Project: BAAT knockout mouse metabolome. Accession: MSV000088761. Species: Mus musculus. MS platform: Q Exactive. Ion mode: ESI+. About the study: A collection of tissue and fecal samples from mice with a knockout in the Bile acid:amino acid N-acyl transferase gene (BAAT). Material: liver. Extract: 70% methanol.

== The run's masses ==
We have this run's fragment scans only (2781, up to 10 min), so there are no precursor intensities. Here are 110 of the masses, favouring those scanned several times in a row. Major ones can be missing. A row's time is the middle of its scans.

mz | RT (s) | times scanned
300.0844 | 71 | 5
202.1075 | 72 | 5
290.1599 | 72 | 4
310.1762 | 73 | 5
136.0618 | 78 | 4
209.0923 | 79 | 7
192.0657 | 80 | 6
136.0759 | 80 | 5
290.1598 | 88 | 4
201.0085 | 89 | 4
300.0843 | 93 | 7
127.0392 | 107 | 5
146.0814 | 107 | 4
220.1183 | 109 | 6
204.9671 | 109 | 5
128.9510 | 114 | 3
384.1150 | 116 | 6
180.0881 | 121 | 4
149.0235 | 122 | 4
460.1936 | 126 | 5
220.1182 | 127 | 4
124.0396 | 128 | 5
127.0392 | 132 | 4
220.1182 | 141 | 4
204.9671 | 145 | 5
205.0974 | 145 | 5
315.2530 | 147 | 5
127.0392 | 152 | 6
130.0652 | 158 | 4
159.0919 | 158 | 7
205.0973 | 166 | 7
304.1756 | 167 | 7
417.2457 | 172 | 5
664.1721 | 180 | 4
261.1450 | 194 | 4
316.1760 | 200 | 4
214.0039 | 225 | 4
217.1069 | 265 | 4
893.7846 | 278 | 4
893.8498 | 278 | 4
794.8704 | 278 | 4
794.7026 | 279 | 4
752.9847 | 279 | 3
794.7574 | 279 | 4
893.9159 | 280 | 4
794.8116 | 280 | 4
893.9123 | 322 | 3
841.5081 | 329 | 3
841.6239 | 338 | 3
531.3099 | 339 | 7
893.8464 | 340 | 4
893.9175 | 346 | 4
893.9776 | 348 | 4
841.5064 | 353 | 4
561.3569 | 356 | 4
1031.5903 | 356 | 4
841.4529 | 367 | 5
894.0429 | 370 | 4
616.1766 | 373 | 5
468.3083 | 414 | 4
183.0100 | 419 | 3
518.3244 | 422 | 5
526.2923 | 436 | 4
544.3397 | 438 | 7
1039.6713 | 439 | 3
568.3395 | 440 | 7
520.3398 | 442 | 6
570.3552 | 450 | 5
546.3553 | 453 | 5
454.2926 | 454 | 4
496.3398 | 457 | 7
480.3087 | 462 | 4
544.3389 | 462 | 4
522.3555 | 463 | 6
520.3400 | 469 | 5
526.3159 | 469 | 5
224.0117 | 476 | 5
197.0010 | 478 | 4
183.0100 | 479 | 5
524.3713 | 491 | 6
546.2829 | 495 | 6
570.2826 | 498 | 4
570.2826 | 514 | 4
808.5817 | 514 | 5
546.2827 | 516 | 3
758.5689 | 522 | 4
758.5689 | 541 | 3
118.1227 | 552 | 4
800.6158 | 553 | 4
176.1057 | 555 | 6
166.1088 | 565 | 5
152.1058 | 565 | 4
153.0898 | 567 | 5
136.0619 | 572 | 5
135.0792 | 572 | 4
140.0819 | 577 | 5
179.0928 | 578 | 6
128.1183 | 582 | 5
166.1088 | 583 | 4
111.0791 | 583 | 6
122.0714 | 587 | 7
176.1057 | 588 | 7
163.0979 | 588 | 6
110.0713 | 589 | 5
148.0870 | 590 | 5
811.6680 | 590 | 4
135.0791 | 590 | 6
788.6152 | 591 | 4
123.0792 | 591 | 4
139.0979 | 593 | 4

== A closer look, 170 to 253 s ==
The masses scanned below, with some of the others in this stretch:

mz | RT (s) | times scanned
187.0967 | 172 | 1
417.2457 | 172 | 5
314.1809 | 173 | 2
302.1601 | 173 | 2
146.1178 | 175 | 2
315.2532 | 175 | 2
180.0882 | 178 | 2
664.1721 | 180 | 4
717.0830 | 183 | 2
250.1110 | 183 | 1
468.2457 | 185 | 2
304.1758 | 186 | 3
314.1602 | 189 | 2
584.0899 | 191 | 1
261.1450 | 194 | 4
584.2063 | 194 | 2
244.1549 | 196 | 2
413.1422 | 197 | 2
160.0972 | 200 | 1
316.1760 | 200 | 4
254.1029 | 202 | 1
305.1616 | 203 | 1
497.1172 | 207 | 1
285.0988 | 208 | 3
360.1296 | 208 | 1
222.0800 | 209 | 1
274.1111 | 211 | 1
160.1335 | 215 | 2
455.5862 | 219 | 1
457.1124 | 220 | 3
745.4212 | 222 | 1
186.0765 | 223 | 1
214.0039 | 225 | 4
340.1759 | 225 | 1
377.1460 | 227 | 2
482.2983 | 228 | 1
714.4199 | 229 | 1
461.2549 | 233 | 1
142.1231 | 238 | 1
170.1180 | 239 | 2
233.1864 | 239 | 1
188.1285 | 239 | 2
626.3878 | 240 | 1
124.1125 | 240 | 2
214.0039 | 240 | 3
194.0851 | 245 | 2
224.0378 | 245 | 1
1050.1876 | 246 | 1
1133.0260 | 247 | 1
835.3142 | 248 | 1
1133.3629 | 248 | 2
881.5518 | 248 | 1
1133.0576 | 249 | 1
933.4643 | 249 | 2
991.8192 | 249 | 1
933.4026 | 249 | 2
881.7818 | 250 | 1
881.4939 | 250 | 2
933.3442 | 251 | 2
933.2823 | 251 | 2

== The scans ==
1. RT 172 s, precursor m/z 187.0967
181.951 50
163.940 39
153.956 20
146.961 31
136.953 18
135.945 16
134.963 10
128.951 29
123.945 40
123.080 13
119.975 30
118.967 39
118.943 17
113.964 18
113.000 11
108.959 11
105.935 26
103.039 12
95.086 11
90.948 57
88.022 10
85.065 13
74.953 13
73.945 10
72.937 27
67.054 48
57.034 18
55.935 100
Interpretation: Likely inorganic or metal-containing ion. Estimated probability 0.80.

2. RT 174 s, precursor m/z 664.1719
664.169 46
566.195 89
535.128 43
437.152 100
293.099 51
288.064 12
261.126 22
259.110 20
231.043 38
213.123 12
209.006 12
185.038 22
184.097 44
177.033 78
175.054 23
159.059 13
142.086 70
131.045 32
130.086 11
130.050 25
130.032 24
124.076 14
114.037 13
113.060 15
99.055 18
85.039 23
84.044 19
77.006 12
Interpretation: Precursor loses H3PO4 to 566.195, C5H7NO3 to 535.128. Fragments with one fitting formula: 142.086 C7H12NO2+, 130.086 C6H12NO2+, 130.050 C5H8NO3+, 124.076 C7H10NO+, 113.060 C6H9O2+, 99.055 C4H7N2O+, 85.039 C3H5N2O+, 84.044 C4H6NO+. Commonly read as 84.044 (glutamate or glutamine fragment), though other structures fit. Formula: undetermined. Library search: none.

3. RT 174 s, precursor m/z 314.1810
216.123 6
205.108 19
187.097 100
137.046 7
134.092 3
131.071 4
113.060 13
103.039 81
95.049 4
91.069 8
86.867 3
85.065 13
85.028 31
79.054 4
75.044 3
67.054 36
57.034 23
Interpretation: Formula candidates: C12H28NO8+, score 0.75. If right, neutral C12H24O8, [M+NH4]+. If C12H28NO8+: peaks explained: 216.123 C10H18NO4+, 205.108 C9H17O5+, 187.097 C9H15O4+, 113.060 C6H9O2+, 103.039 C4H7O3+, 85.065 C5H9O+, 85.028 C4H5O2+, 67.054 C5H7+, 57.034 C3H5O+. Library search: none.

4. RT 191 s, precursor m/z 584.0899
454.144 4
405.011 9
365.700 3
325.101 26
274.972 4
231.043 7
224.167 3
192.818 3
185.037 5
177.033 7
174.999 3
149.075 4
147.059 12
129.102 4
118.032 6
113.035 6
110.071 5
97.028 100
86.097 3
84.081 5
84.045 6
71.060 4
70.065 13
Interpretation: [M+NH4]+ of C15H24N2O17P2; a weak lead is Uridine diphosphate glucose, O=c1nc(O)ccn1C1OC(COP(=O)(O)OP(=O)(O)OC2OC(CO)C(O)C(O)C2O)C(O)C1O or something close to it. Estimated probability 0.64. Class: Pyrimidine nucleotides.
Peak assignments:
  70.065 = C4H8N+
  84.045 = C4H6NO+
  84.081 = C5H10N+
  97.028 = C5H5O2+
  110.071 = C5H8N3+
  113.035 = C4H5N2O2+
  185.037 = C8H10O3P+
  274.972 = C5H9O9P2+
  325.101 = C7H22N2O10P+
Ranked candidates for C15H24N2O17P2 [M+NH4]+:
  Uridine diphosphate glucose, O=c1nc(O)ccn1C1OC(COP(=O)(O)OP(=O)(O)OC2OC(CO)C(O)C(O)C2O)C(O)C1O 0.50
  not listed 0.50

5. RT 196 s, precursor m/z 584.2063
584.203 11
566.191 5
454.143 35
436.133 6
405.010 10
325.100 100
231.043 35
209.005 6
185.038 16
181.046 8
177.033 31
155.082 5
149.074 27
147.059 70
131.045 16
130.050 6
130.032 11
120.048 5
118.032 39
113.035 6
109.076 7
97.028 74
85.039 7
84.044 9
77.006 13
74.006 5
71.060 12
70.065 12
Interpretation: Ion C21H38N5O10S2+, likely [M+H]+ of C21H37N5O10S2; structure open. A better scan would help confirm this. Estimated probability 0.83.
Peak assignments:
  70.065 = C4H8N+
  71.060 = C3H7N2+
  74.006 = C2H4NS+
  77.006 = C2H5OS+
  84.044 = C4H6NO+
  85.039 = C3H5N2O+
  97.028 = C5H5O2+
  109.076 = C6H9N2+
  113.035 = C4H5N2O2+
  118.032 = C4H8NOS+
  120.048 = C4H10NOS+
  130.032 = C5H8NOS+
  130.050 = C5H8NO3+
  131.045 = C4H7N2O3+
  147.059 = C5H11N2OS+
  149.074 = C5H13N2OS+
  155.082 = C7H11N2O2+
  231.043 = C8H11N2O4S+
  436.133 = C15H26N5O6S2+
  454.143 = C15H28N5O7S2+
  584.203 = C21H38N5O10S2+ precursor
Ranked candidates for C21H37N5O10S2 [M+H]+:
  CC(C)(CO)C(O)C(=O)NCCC(=O)NCCSSCC(NC(=O)CCC(N)C(=O)O)C(=O)NCC(=O)O (in silico) 0.16
  not listed 0.84

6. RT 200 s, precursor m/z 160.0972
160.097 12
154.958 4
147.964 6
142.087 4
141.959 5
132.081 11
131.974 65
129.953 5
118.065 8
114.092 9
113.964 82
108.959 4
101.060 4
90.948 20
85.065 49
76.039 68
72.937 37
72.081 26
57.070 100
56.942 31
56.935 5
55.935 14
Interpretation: Ion C7H14NO3+, likely [M+H]+ of C7H13NO3; structure open.

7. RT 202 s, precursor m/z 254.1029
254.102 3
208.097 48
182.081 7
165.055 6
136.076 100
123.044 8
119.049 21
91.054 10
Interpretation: Tentatively N-Lactoyl-tyrosine (N-Lac-Tyr), CC(O)C(=O)NC(Cc1ccc(O)cc1)C(=O)O (C12H15NO5, [M+H]+). Estimated probability 0.65. Class: Carboxylic acids and derivatives.
Peak assignments:
  91.054 = C7H7+
  119.049 = C8H7O+
  123.044 = C7H7O2+
  136.076 = C8H10NO+
  165.055 = C9H9O3+
  182.081 = C9H12NO3+
  208.097 = C11H14NO3+
  254.102 = C12H16NO5+ precursor
Ranked candidates for C12H15NO5 [M+H]+:
  N-Lactoyl-tyrosine (N-Lac-Tyr), CC(O)C(=O)NC(Cc1ccc(O)cc1)C(=O)O 0.65
  not listed 0.35

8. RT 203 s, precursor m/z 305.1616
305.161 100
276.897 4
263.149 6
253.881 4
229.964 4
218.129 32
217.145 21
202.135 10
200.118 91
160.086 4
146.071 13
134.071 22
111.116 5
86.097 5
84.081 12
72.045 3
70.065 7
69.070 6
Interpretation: Fragments with one fitting formula: 146.071 C8H8N3+, 134.071 C7H8N3+, 111.116 C8H15+, 86.097 C5H12N+, 84.081 C5H10N+, 70.065 C4H8N+, 69.070 C5H9+. Formula candidates: C15H21N4O3+, score 0.26. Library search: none.

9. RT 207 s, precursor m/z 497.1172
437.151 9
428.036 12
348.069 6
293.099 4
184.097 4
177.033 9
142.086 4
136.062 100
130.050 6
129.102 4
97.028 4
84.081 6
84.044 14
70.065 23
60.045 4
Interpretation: Fragments with one fitting formula: 136.062 C5H6N5+, 130.050 C5H8NO3+, 84.081 C5H10N+, 84.044 C4H6NO+, 70.065 C4H8N+. Commonly read as 136.062 (protonated adenine), 70.065 (proline immonium), though other structures fit. Formula: undetermined. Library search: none.

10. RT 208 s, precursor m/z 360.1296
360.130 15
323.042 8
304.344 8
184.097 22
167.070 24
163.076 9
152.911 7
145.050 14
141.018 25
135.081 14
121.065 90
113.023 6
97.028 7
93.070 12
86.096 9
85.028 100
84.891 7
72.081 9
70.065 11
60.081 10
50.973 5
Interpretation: Tentative composition C15H22NO9+. A better scan would help confirm this. Estimated probability 0.79.
Peak assignments:
  85.028 = C4H5O2+
  93.070 = C7H9+
  97.028 = C5H5O2+
  113.023 = C5H5O3+
  121.065 = C8H9O+
  135.081 = C9H11O+
  141.018 = C6H5O4+
  145.050 = C6H9O4+
  163.076 = C10H11O2+
  167.070 = C9H11O3+
  184.097 = C9H14NO3+
  360.130 = C15H22NO9+ precursor

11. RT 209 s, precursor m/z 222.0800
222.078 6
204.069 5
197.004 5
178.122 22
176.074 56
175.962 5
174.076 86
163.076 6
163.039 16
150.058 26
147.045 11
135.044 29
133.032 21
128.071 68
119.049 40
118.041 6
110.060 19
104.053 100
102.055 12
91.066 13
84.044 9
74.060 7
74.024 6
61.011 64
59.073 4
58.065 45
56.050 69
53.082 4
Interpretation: Likely N-lactoyl-Methionine, CSCCC(NC(=O)C(C)O)C(=O)O (C8H15NO4S, [M+H]+). Estimated probability 0.74. Class: Carboxylic acids and derivatives.
Peak assignments:
  56.050 = C3H6N+
  58.065 = C3H8N+
  61.011 = C2H5S+
  74.024 = C2H4NO2+
  74.060 = C3H8NO+
  84.044 = C4H6NO+
  102.055 = C4H8NO2+
  104.053 = C4H10NS+
  110.060 = C6H8NO+
  119.049 = C8H7O+
  128.071 = C6H10NO2+
  133.032 = C5H9O2S+ (piece *C(CCSC)C(=O)O)
  135.044 = C8H7O2+
  150.058 = C5H12NO2S+ (piece *NC(CCSC)C(=O)O)
  174.076 = C7H12NO4+
  176.074 = C7H14NO2S+
  204.069 = C8H14NO3S+
  222.078 = C8H16NO4S+ precursor
Ranked candidates for C8H15NO4S [M+H]+:
  N-lactoyl-Methionine, CSCCC(NC(=O)C(C)O)C(=O)O 0.74
  not listed 0.26

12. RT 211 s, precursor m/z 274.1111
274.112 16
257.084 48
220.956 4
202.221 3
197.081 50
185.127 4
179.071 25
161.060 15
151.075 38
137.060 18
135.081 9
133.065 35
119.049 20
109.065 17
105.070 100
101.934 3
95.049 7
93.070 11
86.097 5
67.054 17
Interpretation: Tentative composition C12H20NO4S+. Estimated probability 0.80.
Peak assignments:
  67.054 = C5H7+
  93.070 = C7H9+
  95.049 = C6H7O+
  105.070 = C8H9+
  109.065 = C7H9O+
  119.049 = C8H7O+
  133.065 = C9H9O+
  135.081 = C9H11O+
  137.060 = C8H9O2+
  151.075 = C9H11O2+
  161.060 = C10H9O2+
  179.071 = C10H11O3+
  197.081 = C10H13O4+
  257.084 = C12H17O4S+
  274.112 = C12H20NO4S+ precursor

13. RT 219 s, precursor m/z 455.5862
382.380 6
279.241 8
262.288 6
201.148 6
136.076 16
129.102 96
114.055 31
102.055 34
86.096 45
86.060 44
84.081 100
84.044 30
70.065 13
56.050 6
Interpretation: Fragments with one fitting formula: 136.076 C8H10NO+, 114.055 C5H8NO2+, 102.055 C4H8NO2+, 86.096 C5H12N+, 86.060 C4H8NO+, 84.081 C5H10N+, 84.044 C4H6NO+, 70.065 C4H8N+, 56.050 C3H6N+. Commonly read as 136.076 (tyrosine immonium), 86.096 (leucine or isoleucine immonium), 84.081 (lysine or pipecolate immonium), though other structures fit. Formula: undetermined. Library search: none.

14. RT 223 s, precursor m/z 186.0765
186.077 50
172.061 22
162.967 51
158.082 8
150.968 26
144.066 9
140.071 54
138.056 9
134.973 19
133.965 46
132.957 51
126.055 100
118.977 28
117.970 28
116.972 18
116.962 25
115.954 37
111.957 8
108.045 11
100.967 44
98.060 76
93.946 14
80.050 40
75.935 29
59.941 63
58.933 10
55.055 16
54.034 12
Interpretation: The ion is C8H12NO4+. A better scan would help confirm this. Some main peaks are unassigned, so the spectrum may be mixed.

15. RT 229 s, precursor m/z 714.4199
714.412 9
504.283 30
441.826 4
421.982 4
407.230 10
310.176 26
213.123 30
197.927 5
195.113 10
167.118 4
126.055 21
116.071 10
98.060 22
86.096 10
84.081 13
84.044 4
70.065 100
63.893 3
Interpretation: Fragments with one fitting formula: 126.055 C6H8NO2+, 116.071 C5H10NO2+, 98.060 C5H8NO+, 86.096 C5H12N+, 84.081 C5H10N+, 70.065 C4H8N+. Commonly read as 70.065 (proline immonium), though other structures fit. Formula: undetermined. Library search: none.

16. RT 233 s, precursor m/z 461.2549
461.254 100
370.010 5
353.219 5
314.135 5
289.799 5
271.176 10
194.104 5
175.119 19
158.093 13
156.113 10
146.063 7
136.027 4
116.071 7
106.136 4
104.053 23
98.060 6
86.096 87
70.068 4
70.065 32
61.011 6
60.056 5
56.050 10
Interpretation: Ion C19H37N6O5S+, likely [M+H]+ of C19H36N6O5S; structure open. Estimated probability 0.83.
Peak assignments:
  56.050 = C3H6N+
  61.011 = C2H5S+
  70.065 = C4H8N+
  86.096 = C5H12N+
  98.060 = C5H8NO+
  104.053 = C4H10NS+
  116.071 = C5H10NO2+
  146.063 = C6H12NOS+
  156.113 = C7H14N3O+
  158.093 = C6H12N3O2+
  175.119 = C6H15N4O2+
  194.104 = C8H12N5O+
  271.176 = C12H23N4O3+
  353.219 = C17H29N4O4+
  461.254 = C19H37N6O5S+ precursor

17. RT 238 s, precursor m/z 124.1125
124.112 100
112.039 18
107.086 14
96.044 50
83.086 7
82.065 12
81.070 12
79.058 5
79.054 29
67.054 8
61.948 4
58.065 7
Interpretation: Tentative composition C8H14N+. Estimated probability 0.62.
Peak assignments:
  58.065 = C3H8N+
  67.054 = C5H7+
  79.054 = C6H7+
  81.070 = C6H9+
  82.065 = C5H8N+
  83.086 = C6H11+
  107.086 = C8H11+
  124.112 = C8H14N+ precursor

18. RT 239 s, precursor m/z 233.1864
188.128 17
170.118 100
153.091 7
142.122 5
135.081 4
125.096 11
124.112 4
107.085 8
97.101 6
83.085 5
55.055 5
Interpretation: Ion C11H25N2O3+, likely [M+NH4]+ of C11H21NO3; structure open. Estimated probability 0.84.
Peak assignments:
  55.055 = C4H7+
  83.085 = C6H11+
  97.101 = C7H13+
  107.085 = C8H11+
  125.096 = C8H13O+
  142.122 = C8H16NO+
  170.118 = C9H16NO2+
  188.128 = C9H18NO3+
Ranked candidates for C11H21NO3 [M+NH4]+:
  ethyl 9-amino-9-oxononanoate, CCOC(=O)CCCCCCCC(N)=O 0.11
  not listed 0.89

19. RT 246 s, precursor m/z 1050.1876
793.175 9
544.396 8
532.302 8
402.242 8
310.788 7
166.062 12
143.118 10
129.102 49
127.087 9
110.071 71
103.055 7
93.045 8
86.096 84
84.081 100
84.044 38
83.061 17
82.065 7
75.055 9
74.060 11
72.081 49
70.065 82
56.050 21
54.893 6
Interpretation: Fragments with one fitting formula: 143.118 C7H15N2O+, 127.087 C6H11N2O+, 110.071 C5H8N3+, 103.055 C8H7+, 93.045 C5H5N2+, 86.096 C5H12N+, 84.081 C5H10N+, 84.044 C4H6NO+, 83.061 C4H7N2+, 82.065 C5H8N+, 75.055 C2H7N2O+, 74.060 C3H8NO+, 72.081 C4H10N+, 70.065 C4H8N+, 56.050 C3H6N+. Commonly read as 110.071 (histidine immonium), 86.096 (leucine or isoleucine immonium), 84.081 (lysine or pipecolate immonium), though other structures fit. Formula: undetermined. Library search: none.

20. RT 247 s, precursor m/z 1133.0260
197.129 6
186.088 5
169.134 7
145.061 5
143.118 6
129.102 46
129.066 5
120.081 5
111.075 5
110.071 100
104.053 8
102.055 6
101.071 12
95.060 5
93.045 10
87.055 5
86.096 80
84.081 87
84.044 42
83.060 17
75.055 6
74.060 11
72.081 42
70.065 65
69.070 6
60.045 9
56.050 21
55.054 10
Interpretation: Fragments with one fitting formula: 169.134 C9H17N2O+, 145.061 C5H9N2O3+, 143.118 C7H15N2O+, 129.066 C5H9N2O2+, 110.071 C5H8N3+, 102.055 C4H8NO2+, 101.071 C4H9N2O+, 93.045 C5H5N2+, 86.096 C5H12N+, 84.081 C5H10N+, 84.044 C4H6NO+, 83.060 C4H7N2+, 75.055 C2H7N2O+, 74.060 C3H8NO+, 72.081 C4H10N+, 70.065 C4H8N+, 69.070 C5H9+, 60.045 C2H6NO+, 56.050 C3H6N+, 55.054 C4H7+. Commonly read as 110.071 (histidine immonium), 86.096 (leucine or isoleucine immonium), 84.081 (lysine or pipecolate immonium), though other structures fit. Formula: undetermined. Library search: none.

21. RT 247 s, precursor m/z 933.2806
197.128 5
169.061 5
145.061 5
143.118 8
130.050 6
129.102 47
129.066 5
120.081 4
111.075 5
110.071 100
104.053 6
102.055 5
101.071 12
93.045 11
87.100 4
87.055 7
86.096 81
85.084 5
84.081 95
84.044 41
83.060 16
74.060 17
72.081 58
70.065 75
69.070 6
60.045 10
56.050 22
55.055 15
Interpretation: Fragments with one fitting formula: 145.061 C5H9N2O3+, 143.118 C7H15N2O+, 130.050 C5H8NO3+, 110.071 C5H8N3+, 102.055 C4H8NO2+, 101.071 C4H9N2O+, 93.045 C5H5N2+, 87.055 C3H7N2O+, 86.096 C5H12N+, 84.081 C5H10N+, 84.044 C4H6NO+, 83.060 C4H7N2+, 74.060 C3H8NO+, 72.081 C4H10N+, 70.065 C4H8N+, 69.070 C5H9+, 60.045 C2H6NO+, 56.050 C3H6N+, 55.055 C4H7+. Commonly read as 110.071 (histidine immonium), 86.096 (leucine or isoleucine immonium), 84.081 (lysine or pipecolate immonium), though other structures fit. Formula: undetermined. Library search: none.

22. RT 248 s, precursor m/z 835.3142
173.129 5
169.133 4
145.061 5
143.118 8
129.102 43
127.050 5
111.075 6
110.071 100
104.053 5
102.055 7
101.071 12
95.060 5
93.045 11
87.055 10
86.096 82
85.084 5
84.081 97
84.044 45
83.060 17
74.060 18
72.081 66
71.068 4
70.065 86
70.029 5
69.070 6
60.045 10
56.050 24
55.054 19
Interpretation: Fragments with one fitting formula: 143.118 C7H15N2O+, 127.050 C5H7N2O2+, 110.071 C5H8N3+, 102.055 C4H8NO2+, 101.071 C4H9N2O+, 93.045 C5H5N2+, 87.055 C3H7N2O+, 86.096 C5H12N+, 84.081 C5H10N+, 84.044 C4H6NO+, 83.060 C4H7N2+, 74.060 C3H8NO+, 72.081 C4H10N+, 70.065 C4H8N+, 69.070 C5H9+, 60.045 C2H6NO+, 56.050 C3H6N+, 55.054 C4H7+. Commonly read as 110.071 (histidine immonium), 86.096 (leucine or isoleucine immonium), 84.081 (lysine or pipecolate immonium), though other structures fit. Formula: undetermined. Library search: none.

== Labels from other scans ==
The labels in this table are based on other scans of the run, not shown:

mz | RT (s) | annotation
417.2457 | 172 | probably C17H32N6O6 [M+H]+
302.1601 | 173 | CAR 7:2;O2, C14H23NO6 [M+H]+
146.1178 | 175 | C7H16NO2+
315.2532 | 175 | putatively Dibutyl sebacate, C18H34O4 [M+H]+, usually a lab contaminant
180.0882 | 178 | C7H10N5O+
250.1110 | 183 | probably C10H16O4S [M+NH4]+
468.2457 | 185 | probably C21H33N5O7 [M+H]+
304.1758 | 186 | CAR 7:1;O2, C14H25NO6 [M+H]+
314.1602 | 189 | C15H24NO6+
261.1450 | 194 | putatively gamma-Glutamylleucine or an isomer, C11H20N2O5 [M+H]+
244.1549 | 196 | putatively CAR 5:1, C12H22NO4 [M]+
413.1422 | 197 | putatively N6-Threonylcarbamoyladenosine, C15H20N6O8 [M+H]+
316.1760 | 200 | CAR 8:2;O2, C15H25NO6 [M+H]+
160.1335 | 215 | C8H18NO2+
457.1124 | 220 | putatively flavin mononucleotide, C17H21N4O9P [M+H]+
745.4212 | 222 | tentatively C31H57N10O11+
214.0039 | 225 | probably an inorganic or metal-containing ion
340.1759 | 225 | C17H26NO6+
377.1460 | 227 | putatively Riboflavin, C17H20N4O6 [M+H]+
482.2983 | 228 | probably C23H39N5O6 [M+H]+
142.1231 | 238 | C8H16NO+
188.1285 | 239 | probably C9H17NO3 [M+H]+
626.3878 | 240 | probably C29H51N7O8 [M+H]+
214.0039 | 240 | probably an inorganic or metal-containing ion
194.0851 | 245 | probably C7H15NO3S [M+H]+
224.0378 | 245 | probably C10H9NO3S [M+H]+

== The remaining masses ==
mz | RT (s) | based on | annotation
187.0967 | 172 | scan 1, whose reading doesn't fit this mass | unassigned
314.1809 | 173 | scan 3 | unassigned
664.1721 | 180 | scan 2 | unassigned
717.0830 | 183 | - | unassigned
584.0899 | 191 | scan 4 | tentatively Uridine diphosphate glucose or an isomer, C15H24N2O17P2 [M+NH4]+
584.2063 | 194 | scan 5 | probably C21H37N5O10S2 [M+H]+
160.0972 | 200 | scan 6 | probably C7H13NO3 [M+H]+
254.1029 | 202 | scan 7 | tentatively N-Lactoyl-tyrosine (N-Lac-Tyr), C12H15NO5 [M+H]+
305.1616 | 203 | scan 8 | unassigned
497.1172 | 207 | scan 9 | unassigned
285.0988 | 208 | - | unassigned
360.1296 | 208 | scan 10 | tentatively C15H22NO9+
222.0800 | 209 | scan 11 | likely N-lactoyl-Methionine, C8H15NO4S [M+H]+
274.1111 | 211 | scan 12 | tentatively C12H20NO4S+
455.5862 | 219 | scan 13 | unassigned
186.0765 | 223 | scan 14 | probably C8H12NO4+ (the spectrum may be mixed)
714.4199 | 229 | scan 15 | unassigned
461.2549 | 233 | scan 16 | probably C19H36N6O5S [M+H]+
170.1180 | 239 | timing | probably [M+H-H2O]+ of the molecule that gives 188.1285 (C9H17NO3)
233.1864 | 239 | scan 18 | probably C11H21NO3 [M+NH4]+
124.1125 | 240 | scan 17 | tentatively C8H14N+
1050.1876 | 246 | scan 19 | unassigned
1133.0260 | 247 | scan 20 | unassigned
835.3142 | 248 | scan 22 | unassigned
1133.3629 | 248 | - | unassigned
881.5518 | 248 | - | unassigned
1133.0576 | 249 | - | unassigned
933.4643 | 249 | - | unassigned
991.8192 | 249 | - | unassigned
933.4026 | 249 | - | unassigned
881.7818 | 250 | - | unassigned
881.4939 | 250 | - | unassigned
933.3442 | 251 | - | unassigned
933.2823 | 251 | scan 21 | unassigned

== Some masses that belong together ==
- At 239 s, 2 masses probably come from one molecule, C9H17NO3: 188.1285 [M+H]+ and 170.1180 [M+H-H2O]+.